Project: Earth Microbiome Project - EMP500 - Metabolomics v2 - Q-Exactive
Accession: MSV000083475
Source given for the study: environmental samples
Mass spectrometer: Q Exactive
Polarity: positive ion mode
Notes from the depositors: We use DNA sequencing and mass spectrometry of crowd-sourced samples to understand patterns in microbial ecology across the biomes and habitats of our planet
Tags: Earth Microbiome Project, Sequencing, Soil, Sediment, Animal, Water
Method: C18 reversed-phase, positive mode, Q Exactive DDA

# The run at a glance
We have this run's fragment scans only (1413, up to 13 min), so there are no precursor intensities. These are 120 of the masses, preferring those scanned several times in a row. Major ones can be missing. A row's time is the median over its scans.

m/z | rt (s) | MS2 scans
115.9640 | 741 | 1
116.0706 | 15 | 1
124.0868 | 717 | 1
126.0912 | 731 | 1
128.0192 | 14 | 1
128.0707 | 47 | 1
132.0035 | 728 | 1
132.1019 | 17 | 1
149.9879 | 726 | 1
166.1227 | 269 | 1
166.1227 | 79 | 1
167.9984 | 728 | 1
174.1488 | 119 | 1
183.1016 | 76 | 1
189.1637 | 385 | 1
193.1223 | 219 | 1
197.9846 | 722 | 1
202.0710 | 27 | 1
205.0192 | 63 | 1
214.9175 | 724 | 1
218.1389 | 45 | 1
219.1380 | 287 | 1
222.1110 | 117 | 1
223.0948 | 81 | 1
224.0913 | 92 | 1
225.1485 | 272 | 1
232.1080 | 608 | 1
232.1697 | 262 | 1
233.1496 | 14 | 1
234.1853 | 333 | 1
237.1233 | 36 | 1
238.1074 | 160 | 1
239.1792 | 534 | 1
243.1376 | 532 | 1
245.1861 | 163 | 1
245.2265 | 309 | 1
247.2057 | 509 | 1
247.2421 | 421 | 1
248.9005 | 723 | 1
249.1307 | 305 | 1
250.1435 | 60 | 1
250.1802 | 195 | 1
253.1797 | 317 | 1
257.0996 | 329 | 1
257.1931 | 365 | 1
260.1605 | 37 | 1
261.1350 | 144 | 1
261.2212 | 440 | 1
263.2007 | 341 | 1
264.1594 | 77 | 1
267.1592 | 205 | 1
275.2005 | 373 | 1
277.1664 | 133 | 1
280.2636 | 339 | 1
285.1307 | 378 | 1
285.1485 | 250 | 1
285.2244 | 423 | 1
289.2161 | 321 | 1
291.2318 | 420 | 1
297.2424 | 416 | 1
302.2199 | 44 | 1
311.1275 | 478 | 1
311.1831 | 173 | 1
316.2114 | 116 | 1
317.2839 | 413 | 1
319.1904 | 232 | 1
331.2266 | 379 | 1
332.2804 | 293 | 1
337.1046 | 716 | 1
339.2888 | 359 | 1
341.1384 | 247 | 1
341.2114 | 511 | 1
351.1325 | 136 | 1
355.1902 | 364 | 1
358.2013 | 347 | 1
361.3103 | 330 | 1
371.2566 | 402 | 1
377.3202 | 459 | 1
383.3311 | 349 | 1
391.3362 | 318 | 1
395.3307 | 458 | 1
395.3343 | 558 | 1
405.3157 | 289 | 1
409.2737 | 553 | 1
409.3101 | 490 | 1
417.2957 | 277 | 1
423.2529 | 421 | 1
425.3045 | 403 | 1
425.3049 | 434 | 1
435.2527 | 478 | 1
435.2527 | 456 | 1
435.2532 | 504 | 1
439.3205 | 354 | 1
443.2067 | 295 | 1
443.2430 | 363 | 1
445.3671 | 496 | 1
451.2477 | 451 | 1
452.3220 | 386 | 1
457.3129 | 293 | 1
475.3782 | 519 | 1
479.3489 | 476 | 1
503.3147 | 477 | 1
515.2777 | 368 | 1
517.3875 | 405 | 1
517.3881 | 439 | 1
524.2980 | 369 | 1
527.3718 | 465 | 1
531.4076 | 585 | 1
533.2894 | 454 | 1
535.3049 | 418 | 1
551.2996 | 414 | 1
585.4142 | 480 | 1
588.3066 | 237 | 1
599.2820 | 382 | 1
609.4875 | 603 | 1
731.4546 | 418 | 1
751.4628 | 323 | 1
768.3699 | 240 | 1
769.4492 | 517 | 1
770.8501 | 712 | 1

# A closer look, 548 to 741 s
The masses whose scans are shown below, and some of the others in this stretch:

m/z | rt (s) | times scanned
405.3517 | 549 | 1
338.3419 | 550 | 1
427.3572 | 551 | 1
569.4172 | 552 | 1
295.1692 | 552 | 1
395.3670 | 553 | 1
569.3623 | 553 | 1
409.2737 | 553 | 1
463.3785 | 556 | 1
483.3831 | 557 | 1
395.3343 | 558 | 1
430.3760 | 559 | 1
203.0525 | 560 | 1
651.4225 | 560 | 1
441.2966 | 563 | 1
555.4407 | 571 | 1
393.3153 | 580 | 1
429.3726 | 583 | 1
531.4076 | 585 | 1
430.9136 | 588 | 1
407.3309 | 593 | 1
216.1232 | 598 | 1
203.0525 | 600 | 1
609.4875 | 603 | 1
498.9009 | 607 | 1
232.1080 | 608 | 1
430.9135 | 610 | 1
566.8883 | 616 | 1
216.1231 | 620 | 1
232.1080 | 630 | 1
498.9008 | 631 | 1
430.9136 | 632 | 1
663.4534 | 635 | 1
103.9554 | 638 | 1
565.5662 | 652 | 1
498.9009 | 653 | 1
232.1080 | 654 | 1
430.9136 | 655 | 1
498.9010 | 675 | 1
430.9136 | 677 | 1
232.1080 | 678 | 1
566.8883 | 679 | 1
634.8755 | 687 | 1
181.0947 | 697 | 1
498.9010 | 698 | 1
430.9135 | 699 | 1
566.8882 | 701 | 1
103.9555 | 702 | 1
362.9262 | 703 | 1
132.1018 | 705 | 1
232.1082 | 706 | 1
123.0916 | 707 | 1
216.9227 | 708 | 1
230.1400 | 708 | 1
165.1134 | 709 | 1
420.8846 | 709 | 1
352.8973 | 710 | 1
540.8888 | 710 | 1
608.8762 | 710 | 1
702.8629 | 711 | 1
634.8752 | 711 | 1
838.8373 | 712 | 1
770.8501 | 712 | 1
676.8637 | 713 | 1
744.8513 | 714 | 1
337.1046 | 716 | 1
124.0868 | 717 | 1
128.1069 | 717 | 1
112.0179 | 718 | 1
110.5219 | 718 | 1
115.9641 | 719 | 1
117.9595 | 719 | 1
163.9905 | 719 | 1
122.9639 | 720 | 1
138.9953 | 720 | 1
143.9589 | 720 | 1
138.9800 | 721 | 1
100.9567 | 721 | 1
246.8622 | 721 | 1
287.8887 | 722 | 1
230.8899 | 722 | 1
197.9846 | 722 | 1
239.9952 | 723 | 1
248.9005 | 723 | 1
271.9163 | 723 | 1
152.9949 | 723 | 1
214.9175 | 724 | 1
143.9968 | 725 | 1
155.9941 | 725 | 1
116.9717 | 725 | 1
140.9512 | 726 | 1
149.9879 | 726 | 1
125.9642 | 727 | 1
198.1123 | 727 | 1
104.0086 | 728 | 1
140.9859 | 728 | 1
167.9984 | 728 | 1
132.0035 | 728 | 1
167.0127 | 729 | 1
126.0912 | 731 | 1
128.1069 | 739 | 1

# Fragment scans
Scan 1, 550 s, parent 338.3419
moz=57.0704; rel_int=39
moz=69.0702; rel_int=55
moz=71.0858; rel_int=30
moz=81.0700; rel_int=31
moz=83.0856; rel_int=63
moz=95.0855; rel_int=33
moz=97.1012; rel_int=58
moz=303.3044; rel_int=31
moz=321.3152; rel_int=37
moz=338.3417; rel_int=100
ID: Ion C22H44NO+, likely [M+H]+ of C22H43NO; structure open. Estimated probability 0.95.
Peak assignments:
57.0704 C4H9+
69.0702 C5H9+
71.0858 C5H11+
81.0700 C6H9+
83.0856 C6H11+
95.0855 C7H11+
97.1012 C7H13+
303.3044 C22H39+
321.3152 C22H41O+
338.3417 C22H44NO+ precursor

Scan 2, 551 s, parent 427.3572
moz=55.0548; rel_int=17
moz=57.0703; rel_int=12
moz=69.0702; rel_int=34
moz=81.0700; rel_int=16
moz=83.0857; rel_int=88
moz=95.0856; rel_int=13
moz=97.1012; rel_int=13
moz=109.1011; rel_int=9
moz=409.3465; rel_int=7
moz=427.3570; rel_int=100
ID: Ion C29H47O2+, likely [M+H]+ of C29H46O2; structure open. Estimated probability 0.94.
Peak assignments:
55.0548 C4H7+
57.0703 C4H9+
69.0702 C5H9+
81.0700 C6H9+
83.0857 C6H11+
95.0856 C7H11+
97.1012 C7H13+
109.1011 C8H13+
409.3465 C29H45O+
427.3570 C29H47O2+ precursor
Structure candidates for C29H46O2 [M+H]+, most likely first:
6-Hydroxystigmasta-4,22-dien-3-one, CCC(C=CC(C)C1CCC2C3CC(O)C4=CC(=O)CCC4(C)C3CCC12C)C(C)C: 0.10
7-Oxostigmasterol, CCC(C=CC(C)C1CCC2C3C(=O)C=C4CC(O)CCC4(C)C3CCC12C)C(C)C: 0.10
CCC(C=CC(C)C1CCC2C3CC(=O)C4CC5OC5CC4(C)C3CCC12C)C(C)C: 0.07
CCC(C=CC(C)C1CCC2C3CC=C4CC(O)CC(=O)C4(C)C3CCC12C)C(C)C: 0.04
none of these: 0.69

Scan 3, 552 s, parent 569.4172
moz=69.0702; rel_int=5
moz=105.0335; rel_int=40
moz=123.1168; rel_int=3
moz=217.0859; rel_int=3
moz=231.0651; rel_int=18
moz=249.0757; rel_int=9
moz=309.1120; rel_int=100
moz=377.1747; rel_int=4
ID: Formula candidates: C29H62O8P+, score 0.59; C34H58NaO5+, score 0.10. If right, neutral C29H61O8P, [M+H]+. If C29H62O8P+: fragments: 105.0335 C7H5O+, 69.0702 C5H9+.

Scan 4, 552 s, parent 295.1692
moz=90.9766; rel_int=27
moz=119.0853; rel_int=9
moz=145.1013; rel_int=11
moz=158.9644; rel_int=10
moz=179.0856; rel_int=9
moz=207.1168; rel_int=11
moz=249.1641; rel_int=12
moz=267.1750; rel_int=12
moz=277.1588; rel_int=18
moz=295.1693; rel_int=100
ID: Composition C20H23O2+; not identified further. Estimated probability 0.98.
Peak assignments:
119.0853 C9H11+
179.0856 C14H11+
207.1168 C16H15+
249.1641 C19H21+
267.1750 C19H23O+
277.1588 C20H21O+
295.1693 C20H23O2+ precursor

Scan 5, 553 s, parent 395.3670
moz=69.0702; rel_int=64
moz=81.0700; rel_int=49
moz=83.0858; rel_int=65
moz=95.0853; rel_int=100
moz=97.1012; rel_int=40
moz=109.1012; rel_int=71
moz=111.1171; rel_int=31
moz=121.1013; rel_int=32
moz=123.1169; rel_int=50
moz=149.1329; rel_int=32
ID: Best ion formula, uncertain: C29H47+. Estimated probability 0.84.
Peak assignments:
69.0702 C5H9+
81.0700 C6H9+
83.0858 C6H11+
95.0853 C7H11+
97.1012 C7H13+
109.1012 C8H13+
111.1171 C8H15+
123.1169 C9H15+
149.1329 C11H17+

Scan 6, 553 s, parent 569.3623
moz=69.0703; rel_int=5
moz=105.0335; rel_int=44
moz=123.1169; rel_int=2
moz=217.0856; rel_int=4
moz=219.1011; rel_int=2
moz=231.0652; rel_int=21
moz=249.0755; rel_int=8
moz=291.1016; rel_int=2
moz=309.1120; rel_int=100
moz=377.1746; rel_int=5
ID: Composition C38H49O4+; not identified further. Estimated probability 0.99.
Peak assignments:
69.0703 C5H9+
105.0335 C7H5O+
217.0856 C13H13O3+
231.0652 C13H11O4+
309.1120 C19H17O4+
377.1746 C24H25O4+

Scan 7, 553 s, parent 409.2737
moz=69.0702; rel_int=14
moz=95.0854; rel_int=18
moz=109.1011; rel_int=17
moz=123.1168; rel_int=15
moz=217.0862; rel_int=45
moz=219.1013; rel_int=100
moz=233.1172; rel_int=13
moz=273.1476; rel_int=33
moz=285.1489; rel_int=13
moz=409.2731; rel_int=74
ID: Composition C27H37O3+; not identified further. Estimated probability 0.99.
Peak assignments:
69.0702 C5H9+
95.0854 C7H11+
109.1011 C8H13+
123.1168 C9H15+
217.0862 C13H13O3+
219.1013 C13H15O3+
233.1172 C14H17O3+
273.1476 C17H21O3+
285.1489 C18H21O3+
409.2731 C27H37O3+ precursor

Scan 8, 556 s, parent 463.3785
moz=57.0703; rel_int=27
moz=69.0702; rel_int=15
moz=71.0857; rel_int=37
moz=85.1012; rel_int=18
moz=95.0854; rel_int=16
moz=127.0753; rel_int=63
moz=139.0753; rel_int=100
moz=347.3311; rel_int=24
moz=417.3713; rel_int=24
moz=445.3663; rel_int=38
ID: Composition C29H51O4+; not identified further. Estimated probability 0.98.
Peak assignments:
57.0703 C4H9+
69.0702 C5H9+
71.0857 C5H11+
85.1012 C6H13+
95.0854 C7H11+
127.0753 C7H11O2+
139.0753 C8H11O2+
347.3311 C24H43O+
445.3663 C29H49O3+

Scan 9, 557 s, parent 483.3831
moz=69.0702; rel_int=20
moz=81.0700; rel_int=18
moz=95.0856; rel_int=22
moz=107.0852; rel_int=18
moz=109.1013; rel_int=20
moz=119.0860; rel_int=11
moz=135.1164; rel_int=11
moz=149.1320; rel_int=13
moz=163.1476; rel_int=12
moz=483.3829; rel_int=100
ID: Ion C32H51O3+, likely [M+H]+ of C32H50O3; structure open. Estimated probability 0.89.
Peak assignments:
69.0702 C5H9+
81.0700 C6H9+
95.0856 C7H11+
107.0852 C8H11+
109.1013 C8H13+
119.0860 C9H11+
149.1320 C11H17+
163.1476 C12H19+
483.3829 C32H51O3+ precursor
Structure candidates for C32H50O3 [M+H]+, most likely first:
CC(=O)OC1CCC2(C)C(CCC3(C)C2C(=O)C=C2C4CC(C)(C)CCC4(C)CCC23C)C1(C)C: 0.08
CC(=O)OCC12CCC3C(C)(CCC4(C)C5CC(C)(C)CCC5(C)CCC34C)C1C(=O)C=CC2C: 0.07
CC(=O)OC1CCC2(C)C3CCC4(C)C5CCC(C(C)C)C5(C)CCC4(C)C3=CC(=O)C2C1(C)C: 0.05
CC(=O)OC1CCC2(C)C3=CCC4(C)C5CC(C)(C)CCC5(C)CCC4(C)C3C(=O)CC2C1(C)C: 0.04
none of these: 0.76

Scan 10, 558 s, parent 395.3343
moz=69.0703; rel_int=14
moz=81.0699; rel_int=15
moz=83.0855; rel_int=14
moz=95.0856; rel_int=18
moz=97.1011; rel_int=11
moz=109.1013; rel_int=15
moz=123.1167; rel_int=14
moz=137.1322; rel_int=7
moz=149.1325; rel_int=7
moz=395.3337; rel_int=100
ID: Small ions: 149.1325 C11H17+, 137.1322 C10H17+, 123.1167 C9H15+, 109.1013 C8H13+, 97.1011 C7H13+, 95.0856 C7H11+, 83.0855 C6H11+, 81.0699 C6H9+, 69.0703 C5H9+. Formula candidates: C25H47OS+, score 0.10.

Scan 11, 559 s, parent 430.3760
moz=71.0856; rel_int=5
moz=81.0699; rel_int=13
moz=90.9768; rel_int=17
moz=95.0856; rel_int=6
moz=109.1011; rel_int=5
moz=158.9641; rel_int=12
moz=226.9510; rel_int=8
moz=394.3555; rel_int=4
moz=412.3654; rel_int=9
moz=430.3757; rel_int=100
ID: Composition C29H49O2+; not identified further. The selected precursor is its M+1 isotope peak.

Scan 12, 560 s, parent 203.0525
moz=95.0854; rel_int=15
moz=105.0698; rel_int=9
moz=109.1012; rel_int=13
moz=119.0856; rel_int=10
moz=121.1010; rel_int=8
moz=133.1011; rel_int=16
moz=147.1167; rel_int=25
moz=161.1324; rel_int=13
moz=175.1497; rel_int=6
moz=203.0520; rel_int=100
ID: Small ions: 105.0698 C8H9+.

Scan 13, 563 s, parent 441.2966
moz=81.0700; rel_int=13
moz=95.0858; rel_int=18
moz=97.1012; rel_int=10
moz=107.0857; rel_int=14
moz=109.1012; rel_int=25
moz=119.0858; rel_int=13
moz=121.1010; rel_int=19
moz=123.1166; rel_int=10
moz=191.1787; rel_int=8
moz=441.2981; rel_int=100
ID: Best ion formula, uncertain: C26H42NaO4+. A better scan would help confirm this. Estimated probability 0.69.
Peak assignments:
81.0700 C6H9+
95.0858 C7H11+
97.1012 C7H13+
107.0857 C8H11+
109.1012 C8H13+
119.0858 C9H11+
123.1166 C9H15+
191.1787 C14H23+
441.2981 C26H42NaO4+ precursor
Structure candidates for C26H42O4 [M+Na]+, most likely first:
Maxacalcitol, C=C1C(=CC=C2CCCC3(C)C2CCC3C(C)OCCC(C)(C)O)CC(O)CC1O: 0.21
none of these: 0.79

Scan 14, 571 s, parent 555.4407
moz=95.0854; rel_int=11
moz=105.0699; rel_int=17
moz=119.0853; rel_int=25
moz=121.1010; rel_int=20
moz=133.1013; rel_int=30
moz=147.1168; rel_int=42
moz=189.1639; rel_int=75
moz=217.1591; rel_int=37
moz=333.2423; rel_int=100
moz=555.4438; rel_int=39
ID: Best ion formula, uncertain: C36H59O4+. Estimated probability 0.87.
Peak assignments:
95.0854 C7H11+
105.0699 C8H9+
119.0853 C9H11+
189.1639 C14H21+
217.1591 C15H21O+
333.2423 C21H33O3+
555.4438 C36H59O4+ precursor

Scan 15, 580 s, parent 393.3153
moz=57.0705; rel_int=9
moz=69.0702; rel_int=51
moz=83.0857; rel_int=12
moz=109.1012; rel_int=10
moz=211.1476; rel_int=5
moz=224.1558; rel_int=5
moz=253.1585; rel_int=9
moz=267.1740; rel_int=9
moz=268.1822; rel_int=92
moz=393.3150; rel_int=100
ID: Tentatively Ergosta-4,6,8(14),22-tetraen-3-one, CC(C)C(C)C=CC(C)C1CCC2=C3C=CC4=CC(=O)CCC4(C)C3CCC21C (C28H40O, [M+H]+). Estimated probability 0.67.
Peak assignments:
57.0705 C4H9+
69.0702 C5H9+
83.0857 C6H11+
109.1012 C8H13+
211.1476 C16H19+
253.1585 C18H21O+
267.1740 C19H23O+
268.1822 C19H24O+•
393.3150 C28H41O+ precursor
Structure candidates for C28H40O [M+H]+, most likely first:
Ergosta-4,6,8(14),22-tetraen-3-one, CC(C)C(C)C=CC(C)C1CCC2=C3C=CC4=CC(=O)CCC4(C)C3CCC21C: 0.67
none of these: 0.33

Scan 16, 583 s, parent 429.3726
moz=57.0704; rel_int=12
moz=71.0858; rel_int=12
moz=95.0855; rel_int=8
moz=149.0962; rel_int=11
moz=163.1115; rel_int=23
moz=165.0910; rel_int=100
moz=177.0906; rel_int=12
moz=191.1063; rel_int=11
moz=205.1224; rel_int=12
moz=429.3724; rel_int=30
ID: Composition C29H49O2+; not identified further. Estimated probability 0.98. Class: Prenol lipids.
Peak assignments:
57.0704 C4H9+
71.0858 C5H11+
95.0855 C7H11+
149.0962 C10H13O+
163.1115 C11H15O+
165.0910 C10H13O2+
177.0906 C11H13O2+
191.1063 C12H15O2+
205.1224 C13H17O2+
429.3724 C29H49O2+ precursor

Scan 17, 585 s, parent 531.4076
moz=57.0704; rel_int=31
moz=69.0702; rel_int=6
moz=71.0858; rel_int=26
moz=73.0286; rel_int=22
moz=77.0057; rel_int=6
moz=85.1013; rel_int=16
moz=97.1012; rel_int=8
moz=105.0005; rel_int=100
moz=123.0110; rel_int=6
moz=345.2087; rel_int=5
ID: [M+H]+ of C30H58O5S; probably CCCCCCCCCCCCOC(=O)CCSCCC(=O)OCCCCCCC(O)CCCCC or a near isomer. Estimated probability 0.87.
Peak assignments:
57.0704 C4H9+
69.0702 C5H9+
71.0858 C5H11+
73.0286 C3H5O2+
77.0057 C2H5OS+
85.1013 C6H13+
97.1012 C7H13+
105.0005 C3H5O2S+
123.0110 C3H7O3S+
345.2087 C18H33O4S+

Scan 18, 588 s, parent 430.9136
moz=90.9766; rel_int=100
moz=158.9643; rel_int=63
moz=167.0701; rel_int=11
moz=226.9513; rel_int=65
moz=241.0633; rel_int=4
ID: Likely salt cluster ion. Estimated probability 0.84.

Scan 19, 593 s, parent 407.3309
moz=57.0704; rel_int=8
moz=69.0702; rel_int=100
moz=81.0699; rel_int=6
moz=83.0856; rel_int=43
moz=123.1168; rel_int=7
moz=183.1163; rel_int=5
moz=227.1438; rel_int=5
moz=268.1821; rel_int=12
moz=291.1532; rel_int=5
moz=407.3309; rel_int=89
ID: Best ion formula, uncertain: C29H43O+. Estimated probability 0.61.
Peak assignments:
57.0704 C4H9+
69.0702 C5H9+
81.0699 C6H9+
83.0856 C6H11+
123.1168 C9H15+
183.1163 C14H15+
227.1438 C16H19O+
268.1821 C19H24O+•
407.3309 C29H43O+ precursor
Structure candidates, most likely first:
CC(=CC(C)C1CCC2=C3C=CC4=CC(=O)CCC4(C)C3CCC21C)C(C)C(C)C as [M+H]+: 0.40
stigmasta-4,6,8(14),22-tetraen-3-one, CCC(C=CC(C)C1CCC2=C3C=CC4=CC(=O)CCC4(C)C3CCC21C)C(C)C as [M+H]+: 0.05
COC1C=C2C(=CCC3(C)C2CCC3C(C)C=CC(C)C(C)C)C2(C)CCC(O)CC12O as [M+H-2H2O]+: 0.04
none of these: 0.51

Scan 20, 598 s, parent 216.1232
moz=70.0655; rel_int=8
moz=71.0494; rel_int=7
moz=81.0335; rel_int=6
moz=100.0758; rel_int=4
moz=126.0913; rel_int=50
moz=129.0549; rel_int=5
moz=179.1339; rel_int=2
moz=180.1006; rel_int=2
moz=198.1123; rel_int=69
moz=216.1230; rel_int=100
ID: Composition C10H18NO4+; not identified further. Estimated probability 1.00.
Peak assignments:
70.0655 C4H8N+
71.0494 C4H7O+
81.0335 C5H5O+
100.0758 C5H10NO+
126.0913 C7H12NO+
129.0549 C6H9O3+
198.1123 C10H16NO3+
216.1230 C10H18NO4+ precursor

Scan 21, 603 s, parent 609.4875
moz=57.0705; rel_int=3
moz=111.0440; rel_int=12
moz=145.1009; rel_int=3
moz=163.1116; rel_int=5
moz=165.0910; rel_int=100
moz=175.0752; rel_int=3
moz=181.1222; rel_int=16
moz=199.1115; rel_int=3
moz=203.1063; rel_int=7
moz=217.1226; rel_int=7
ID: Composition C40H65O4+; not identified further. A better scan would help confirm this. Estimated probability 0.90.
Peak assignments:
111.0440 C6H7O2+
163.1116 C11H15O+
165.0910 C10H13O2+
181.1222 C11H17O2+
203.1063 C13H15O2+
217.1226 C14H17O2+

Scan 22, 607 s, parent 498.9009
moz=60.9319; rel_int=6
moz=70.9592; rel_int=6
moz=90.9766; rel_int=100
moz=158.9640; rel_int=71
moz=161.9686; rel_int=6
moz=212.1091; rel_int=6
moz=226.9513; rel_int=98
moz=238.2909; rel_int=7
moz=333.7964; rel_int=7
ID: Likely salt cluster ion. Estimated probability 0.96.

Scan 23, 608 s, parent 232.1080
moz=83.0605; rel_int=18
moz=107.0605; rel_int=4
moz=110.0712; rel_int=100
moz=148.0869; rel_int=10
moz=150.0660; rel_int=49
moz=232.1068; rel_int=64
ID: Composition C12H14N3O2+; not identified further. Estimated probability 0.99.
Peak assignments:
83.0605 C4H7N2+
107.0605 C6H7N2+
110.0712 C5H8N3+
148.0869 C8H10N3+
150.0660 C7H8N3O+
232.1068 C12H14N3O2+ precursor

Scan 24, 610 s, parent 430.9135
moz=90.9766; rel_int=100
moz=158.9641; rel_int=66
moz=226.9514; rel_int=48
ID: Likely salt cluster ion. Estimated probability 0.84.

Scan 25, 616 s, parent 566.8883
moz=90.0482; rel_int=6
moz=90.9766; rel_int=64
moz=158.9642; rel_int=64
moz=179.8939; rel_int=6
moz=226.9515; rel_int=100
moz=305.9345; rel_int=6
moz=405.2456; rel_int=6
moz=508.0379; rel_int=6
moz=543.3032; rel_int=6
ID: Likely salt cluster ion. Estimated probability 0.80.

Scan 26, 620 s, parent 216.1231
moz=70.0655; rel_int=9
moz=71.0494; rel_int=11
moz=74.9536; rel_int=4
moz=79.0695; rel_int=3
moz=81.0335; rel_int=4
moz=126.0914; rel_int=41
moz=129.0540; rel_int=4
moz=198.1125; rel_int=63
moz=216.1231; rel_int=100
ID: Composition C10H18NO4+; not identified further. Estimated probability 1.00.
Peak assignments:
70.0655 C4H8N+
71.0494 C4H7O+
81.0335 C5H5O+
126.0914 C7H12NO+
129.0540 C6H9O3+
198.1125 C10H16NO3+
216.1231 C10H18NO4+ precursor

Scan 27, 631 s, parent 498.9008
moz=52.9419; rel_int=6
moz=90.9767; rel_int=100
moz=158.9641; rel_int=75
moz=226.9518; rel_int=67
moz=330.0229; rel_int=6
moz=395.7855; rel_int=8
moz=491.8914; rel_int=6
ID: Likely salt cluster ion. Estimated probability 0.96.

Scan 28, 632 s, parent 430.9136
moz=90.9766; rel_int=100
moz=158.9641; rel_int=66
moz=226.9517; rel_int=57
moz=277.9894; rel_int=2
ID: Likely salt cluster ion. Estimated probability 0.84.

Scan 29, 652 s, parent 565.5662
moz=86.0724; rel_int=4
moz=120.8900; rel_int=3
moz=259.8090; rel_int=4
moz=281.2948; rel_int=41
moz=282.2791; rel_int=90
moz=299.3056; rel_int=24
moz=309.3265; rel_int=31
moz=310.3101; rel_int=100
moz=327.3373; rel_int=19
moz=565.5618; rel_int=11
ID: [M+H]+ of C36H72N2O2; probably N-[2-(hexadecanoylamino)ethyl]octadecanamide, CCCCCCCCCCCCCCCCCC(=O)NCCNC(=O)CCCCCCCCCCCCCCC or a near isomer. Estimated probability 0.73. Class: Fatty Acyls.
Peak assignments:
281.2948 C18H37N2+
282.2791 C18H36NO+
299.3056 C18H39N2O+
309.3265 C20H41N2+
310.3101 C20H40NO+
327.3373 C20H43N2O+
565.5618 C36H73N2O2+ precursor

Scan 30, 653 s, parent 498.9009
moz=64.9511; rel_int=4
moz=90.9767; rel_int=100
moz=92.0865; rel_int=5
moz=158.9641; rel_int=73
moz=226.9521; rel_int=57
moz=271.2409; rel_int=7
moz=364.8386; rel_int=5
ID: Likely salt cluster ion. Estimated probability 0.96.

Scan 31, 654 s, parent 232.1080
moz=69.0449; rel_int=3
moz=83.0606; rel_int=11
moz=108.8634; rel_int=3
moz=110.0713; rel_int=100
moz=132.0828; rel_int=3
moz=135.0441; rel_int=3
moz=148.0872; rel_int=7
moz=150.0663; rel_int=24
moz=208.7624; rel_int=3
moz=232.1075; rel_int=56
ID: Composition C12H14N3O2+; not identified further. Estimated probability 0.99.
Peak assignments:
83.0606 C4H7N2+
110.0713 C5H8N3+
148.0872 C8H10N3+
150.0663 C7H8N3O+
232.1075 C12H14N3O2+ precursor

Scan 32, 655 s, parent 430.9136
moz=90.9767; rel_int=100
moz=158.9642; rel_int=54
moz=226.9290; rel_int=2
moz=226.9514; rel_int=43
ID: Likely salt cluster ion. Estimated probability 0.84.

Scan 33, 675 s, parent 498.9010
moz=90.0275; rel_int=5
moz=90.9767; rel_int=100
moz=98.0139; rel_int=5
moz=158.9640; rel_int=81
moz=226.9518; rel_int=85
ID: Likely salt cluster ion. Estimated probability 0.96.

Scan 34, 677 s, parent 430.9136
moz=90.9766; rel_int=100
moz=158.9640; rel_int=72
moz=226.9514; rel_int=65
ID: Likely salt cluster ion. Estimated probability 0.84.

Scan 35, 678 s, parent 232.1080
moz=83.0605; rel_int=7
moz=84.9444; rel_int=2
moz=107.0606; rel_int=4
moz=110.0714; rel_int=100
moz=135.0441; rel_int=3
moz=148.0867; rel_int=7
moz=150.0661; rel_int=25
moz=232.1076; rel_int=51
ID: Composition C12H14N3O2+; not identified further. Estimated probability 0.99.
Peak assignments:
83.0605 C4H7N2+
110.0714 C5H8N3+
148.0867 C8H10N3+
150.0661 C7H8N3O+
232.1076 C12H14N3O2+ precursor

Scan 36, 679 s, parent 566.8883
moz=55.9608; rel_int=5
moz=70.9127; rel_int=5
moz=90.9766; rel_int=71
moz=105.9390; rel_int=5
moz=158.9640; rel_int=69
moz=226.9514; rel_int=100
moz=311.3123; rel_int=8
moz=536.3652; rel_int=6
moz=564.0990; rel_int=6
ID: Likely salt cluster ion. Estimated probability 0.80.

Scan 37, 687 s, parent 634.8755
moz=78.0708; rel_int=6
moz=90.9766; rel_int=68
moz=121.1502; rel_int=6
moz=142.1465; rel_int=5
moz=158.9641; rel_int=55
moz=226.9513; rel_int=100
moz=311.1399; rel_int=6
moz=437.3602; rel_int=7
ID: Likely salt cluster ion. Estimated probability 0.80.

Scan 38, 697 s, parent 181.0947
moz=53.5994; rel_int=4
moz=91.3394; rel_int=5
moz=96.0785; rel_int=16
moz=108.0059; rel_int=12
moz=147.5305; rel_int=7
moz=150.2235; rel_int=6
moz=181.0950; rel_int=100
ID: Ion C7H14N2NaO2+, likely [M+Na]+ of C7H14N2O2; structure open. Estimated probability 0.85.
Peak assignments:
96.0785 C4H11NNa+
108.0059 C3H3NNaO2+
181.0950 C7H14N2NaO2+ precursor

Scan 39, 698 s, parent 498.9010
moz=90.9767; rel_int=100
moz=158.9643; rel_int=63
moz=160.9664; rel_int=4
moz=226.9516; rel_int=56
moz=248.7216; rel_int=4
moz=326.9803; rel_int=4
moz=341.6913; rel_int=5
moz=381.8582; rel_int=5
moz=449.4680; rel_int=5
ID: Likely salt cluster ion. Estimated probability 0.96.

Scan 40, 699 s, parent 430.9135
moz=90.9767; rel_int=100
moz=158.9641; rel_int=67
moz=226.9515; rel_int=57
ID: Likely salt cluster ion. Estimated probability 0.84.

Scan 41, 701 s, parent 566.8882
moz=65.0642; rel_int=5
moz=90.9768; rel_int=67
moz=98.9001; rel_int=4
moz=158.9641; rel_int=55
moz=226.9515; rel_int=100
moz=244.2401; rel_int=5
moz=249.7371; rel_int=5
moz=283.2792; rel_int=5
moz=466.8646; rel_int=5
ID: Likely salt cluster ion. Estimated probability 0.80.

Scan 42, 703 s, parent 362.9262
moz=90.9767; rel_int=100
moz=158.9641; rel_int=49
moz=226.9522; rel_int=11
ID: Likely salt cluster ion. Estimated probability 0.94.

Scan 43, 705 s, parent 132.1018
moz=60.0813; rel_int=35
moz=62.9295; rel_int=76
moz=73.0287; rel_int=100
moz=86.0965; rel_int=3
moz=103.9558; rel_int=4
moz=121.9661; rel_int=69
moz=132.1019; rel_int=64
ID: Ion C6H14NO2+, likely [M]+ of C6H14NO2; structure open.

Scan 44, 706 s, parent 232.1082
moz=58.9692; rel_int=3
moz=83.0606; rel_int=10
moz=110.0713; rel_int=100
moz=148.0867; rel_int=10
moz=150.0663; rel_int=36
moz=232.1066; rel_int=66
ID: Composition C12H14N3O2+; not identified further. Estimated probability 0.99.
Peak assignments:
83.0606 C4H7N2+
110.0713 C5H8N3+
148.0867 C8H10N3+
150.0663 C7H8N3O+
232.1066 C12H14N3O2+ precursor

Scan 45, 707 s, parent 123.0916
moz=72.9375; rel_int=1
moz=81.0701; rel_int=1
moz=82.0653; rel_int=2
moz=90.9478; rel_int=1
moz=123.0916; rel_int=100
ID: Composition C7H11N2+; not identified further. Estimated probability 0.99.
Peak assignments:
81.0701 C6H9+
82.0653 C5H8N+
123.0916 C7H11N2+ precursor

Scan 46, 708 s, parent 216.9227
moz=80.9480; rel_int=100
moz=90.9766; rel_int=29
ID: Likely salt cluster ion: C2H2O4ClNa4+. Estimated probability 0.97.

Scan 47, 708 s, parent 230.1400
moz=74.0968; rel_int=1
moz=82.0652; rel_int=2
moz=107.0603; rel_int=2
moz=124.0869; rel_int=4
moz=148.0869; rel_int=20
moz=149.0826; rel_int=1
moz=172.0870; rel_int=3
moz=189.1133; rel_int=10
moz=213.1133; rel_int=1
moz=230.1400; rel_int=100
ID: Composition C12H16N5+; not identified further. Estimated probability 1.00. Class: Diazines.
Peak assignments:
74.0968 C4H12N+
82.0652 C5H8N+
107.0603 C6H7N2+
124.0869 C6H10N3+
148.0869 C8H10N3+
149.0826 C7H9N4+
172.0870 C10H10N3+
189.1133 C10H13N4+
213.1133 C12H13N4+
230.1400 C12H16N5+ precursor

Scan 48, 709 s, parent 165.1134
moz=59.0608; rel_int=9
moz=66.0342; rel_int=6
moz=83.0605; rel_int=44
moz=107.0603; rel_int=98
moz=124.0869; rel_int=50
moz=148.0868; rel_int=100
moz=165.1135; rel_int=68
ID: Composition C8H13N4+; not identified further. Estimated probability 1.00.
Peak assignments:
59.0608 C2H7N2+
66.0342 C4H4N+
83.0605 C4H7N2+
107.0603 C6H7N2+
124.0869 C6H10N3+
148.0868 C8H10N3+
165.1135 C8H13N4+ precursor

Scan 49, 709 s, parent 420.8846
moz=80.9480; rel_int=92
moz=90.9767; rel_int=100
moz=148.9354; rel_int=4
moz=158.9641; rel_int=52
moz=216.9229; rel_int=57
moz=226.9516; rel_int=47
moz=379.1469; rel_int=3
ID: Likely inorganic or metal-containing ion. Estimated probability 0.80.

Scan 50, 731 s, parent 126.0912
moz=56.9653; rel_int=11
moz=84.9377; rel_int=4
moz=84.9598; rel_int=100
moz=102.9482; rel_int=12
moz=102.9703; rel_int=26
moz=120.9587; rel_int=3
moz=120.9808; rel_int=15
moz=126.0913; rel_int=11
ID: Best ion formula, uncertain: C7H12NO+. Possibly formed in the source. Some main peaks are unassigned, so the spectrum may be mixed.

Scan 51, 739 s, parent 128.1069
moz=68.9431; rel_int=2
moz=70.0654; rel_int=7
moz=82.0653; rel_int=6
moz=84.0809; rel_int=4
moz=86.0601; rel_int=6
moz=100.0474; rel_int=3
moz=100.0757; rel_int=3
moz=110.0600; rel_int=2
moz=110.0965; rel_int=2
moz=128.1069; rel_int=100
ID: Composition C7H14NO+; not identified further. Estimated probability 1.00.
Peak assignments:
70.0654 C4H8N+
82.0653 C5H8N+
84.0809 C5H10N+
86.0601 C4H8NO+
100.0757 C5H10NO+
110.0965 C7H12N+
128.1069 C7H14NO+ precursor

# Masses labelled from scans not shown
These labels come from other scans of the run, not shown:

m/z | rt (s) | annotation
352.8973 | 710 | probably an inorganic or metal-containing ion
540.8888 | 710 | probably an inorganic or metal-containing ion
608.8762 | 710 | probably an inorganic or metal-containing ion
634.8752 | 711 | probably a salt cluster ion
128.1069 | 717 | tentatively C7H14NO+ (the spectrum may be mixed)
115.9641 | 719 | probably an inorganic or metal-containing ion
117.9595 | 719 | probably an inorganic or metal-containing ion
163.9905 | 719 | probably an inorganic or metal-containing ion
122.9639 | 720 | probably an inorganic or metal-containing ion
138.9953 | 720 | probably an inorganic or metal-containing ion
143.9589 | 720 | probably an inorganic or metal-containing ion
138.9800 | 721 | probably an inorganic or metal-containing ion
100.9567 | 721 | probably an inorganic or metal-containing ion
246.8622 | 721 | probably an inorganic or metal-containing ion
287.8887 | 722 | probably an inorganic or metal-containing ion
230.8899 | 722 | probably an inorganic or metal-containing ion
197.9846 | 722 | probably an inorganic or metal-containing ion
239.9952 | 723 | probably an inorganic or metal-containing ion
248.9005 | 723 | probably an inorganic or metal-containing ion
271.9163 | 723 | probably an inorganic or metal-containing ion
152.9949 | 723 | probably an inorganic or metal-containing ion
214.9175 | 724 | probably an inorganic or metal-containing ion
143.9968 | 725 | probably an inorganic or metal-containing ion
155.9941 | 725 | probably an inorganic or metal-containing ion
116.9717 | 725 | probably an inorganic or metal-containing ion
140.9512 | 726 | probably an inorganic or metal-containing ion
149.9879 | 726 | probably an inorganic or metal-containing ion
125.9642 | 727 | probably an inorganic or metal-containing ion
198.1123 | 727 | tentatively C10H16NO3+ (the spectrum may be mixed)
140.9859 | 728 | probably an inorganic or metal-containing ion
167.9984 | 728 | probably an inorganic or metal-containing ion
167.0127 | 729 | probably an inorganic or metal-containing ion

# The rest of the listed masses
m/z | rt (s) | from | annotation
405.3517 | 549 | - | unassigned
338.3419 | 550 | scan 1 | probably C22H43NO [M+H]+
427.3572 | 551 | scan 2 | probably C29H46O2 [M+H]+
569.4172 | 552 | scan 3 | unassigned
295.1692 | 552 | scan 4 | C20H23O2+
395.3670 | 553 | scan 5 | tentatively C29H47+
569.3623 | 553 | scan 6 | C38H49O4+
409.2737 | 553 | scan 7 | C27H37O3+
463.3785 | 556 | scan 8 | C29H51O4+
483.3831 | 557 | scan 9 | probably C32H50O3 [M+H]+
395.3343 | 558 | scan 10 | unassigned
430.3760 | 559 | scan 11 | perhaps an isotope peak of C29H49O2+
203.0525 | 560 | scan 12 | unassigned
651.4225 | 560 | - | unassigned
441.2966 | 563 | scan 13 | tentatively C26H42NaO4+
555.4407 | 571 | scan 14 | tentatively C36H59O4+
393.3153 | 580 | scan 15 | tentatively Ergosta-4,6,8(14),22-tetraen-3-one, C28H40O [M+H]+
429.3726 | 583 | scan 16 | C29H49O2+
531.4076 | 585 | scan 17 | likely CCCCCCCCCCCCOC(=O)CCSCCC(=O)OCCCCCCC(O)CCCCC or an isomer, C30H58O5S [M+H]+, usually a lab contaminant
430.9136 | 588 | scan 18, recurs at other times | probably a salt cluster ion (perhaps background, or a peak's tail)
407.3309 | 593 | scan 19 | tentatively C29H43O+
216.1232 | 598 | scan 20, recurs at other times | C10H18NO4+ (perhaps background, or a peak's tail)
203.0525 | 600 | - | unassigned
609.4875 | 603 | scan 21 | probably C40H65O4+
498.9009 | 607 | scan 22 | probably a salt cluster ion
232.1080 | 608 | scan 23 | C12H14N3O2+
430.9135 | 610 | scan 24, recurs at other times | probably a salt cluster ion (perhaps background, or a peak's tail)
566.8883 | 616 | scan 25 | probably a salt cluster ion
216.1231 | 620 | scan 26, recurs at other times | C10H18NO4+ (perhaps background, or a peak's tail)
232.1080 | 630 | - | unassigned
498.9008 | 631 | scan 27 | probably a salt cluster ion
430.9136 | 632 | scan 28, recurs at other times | probably a salt cluster ion (perhaps background, or a peak's tail)
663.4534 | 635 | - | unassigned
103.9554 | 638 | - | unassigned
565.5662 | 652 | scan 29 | likely N-[2-(hexadecanoylamino)ethyl]octadecanamide or an isomer, C36H72N2O2 [M+H]+, usually a lab contaminant
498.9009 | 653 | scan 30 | probably a salt cluster ion
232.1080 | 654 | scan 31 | C12H14N3O2+
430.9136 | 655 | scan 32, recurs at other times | probably a salt cluster ion (perhaps background, or a peak's tail)
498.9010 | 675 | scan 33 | probably a salt cluster ion
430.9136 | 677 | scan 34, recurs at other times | probably a salt cluster ion (perhaps background, or a peak's tail)
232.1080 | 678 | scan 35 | C12H14N3O2+
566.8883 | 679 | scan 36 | probably a salt cluster ion
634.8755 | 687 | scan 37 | probably a salt cluster ion
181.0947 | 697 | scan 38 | probably C7H14N2O2 [M+Na]+
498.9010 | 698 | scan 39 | probably a salt cluster ion
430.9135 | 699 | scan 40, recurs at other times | probably a salt cluster ion (perhaps background, or a peak's tail)
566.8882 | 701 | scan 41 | probably a salt cluster ion
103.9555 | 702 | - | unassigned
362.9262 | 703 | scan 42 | probably a salt cluster ion
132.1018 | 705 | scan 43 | probably C6H14NO2 [M]+
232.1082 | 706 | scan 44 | C12H14N3O2+
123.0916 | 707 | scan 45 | C7H11N2+
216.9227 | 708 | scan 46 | probably a salt cluster ion
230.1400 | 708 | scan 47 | C12H16N5+
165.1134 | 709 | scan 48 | C8H13N4+
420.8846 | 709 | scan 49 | probably an inorganic or metal-containing ion
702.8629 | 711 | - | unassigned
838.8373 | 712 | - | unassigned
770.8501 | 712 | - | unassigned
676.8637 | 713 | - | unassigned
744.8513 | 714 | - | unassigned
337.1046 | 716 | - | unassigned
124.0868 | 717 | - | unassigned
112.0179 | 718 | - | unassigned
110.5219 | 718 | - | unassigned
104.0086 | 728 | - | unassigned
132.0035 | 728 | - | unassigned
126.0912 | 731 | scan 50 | tentatively C7H12NO+ (the spectrum may be mixed)
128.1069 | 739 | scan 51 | C7H14NO+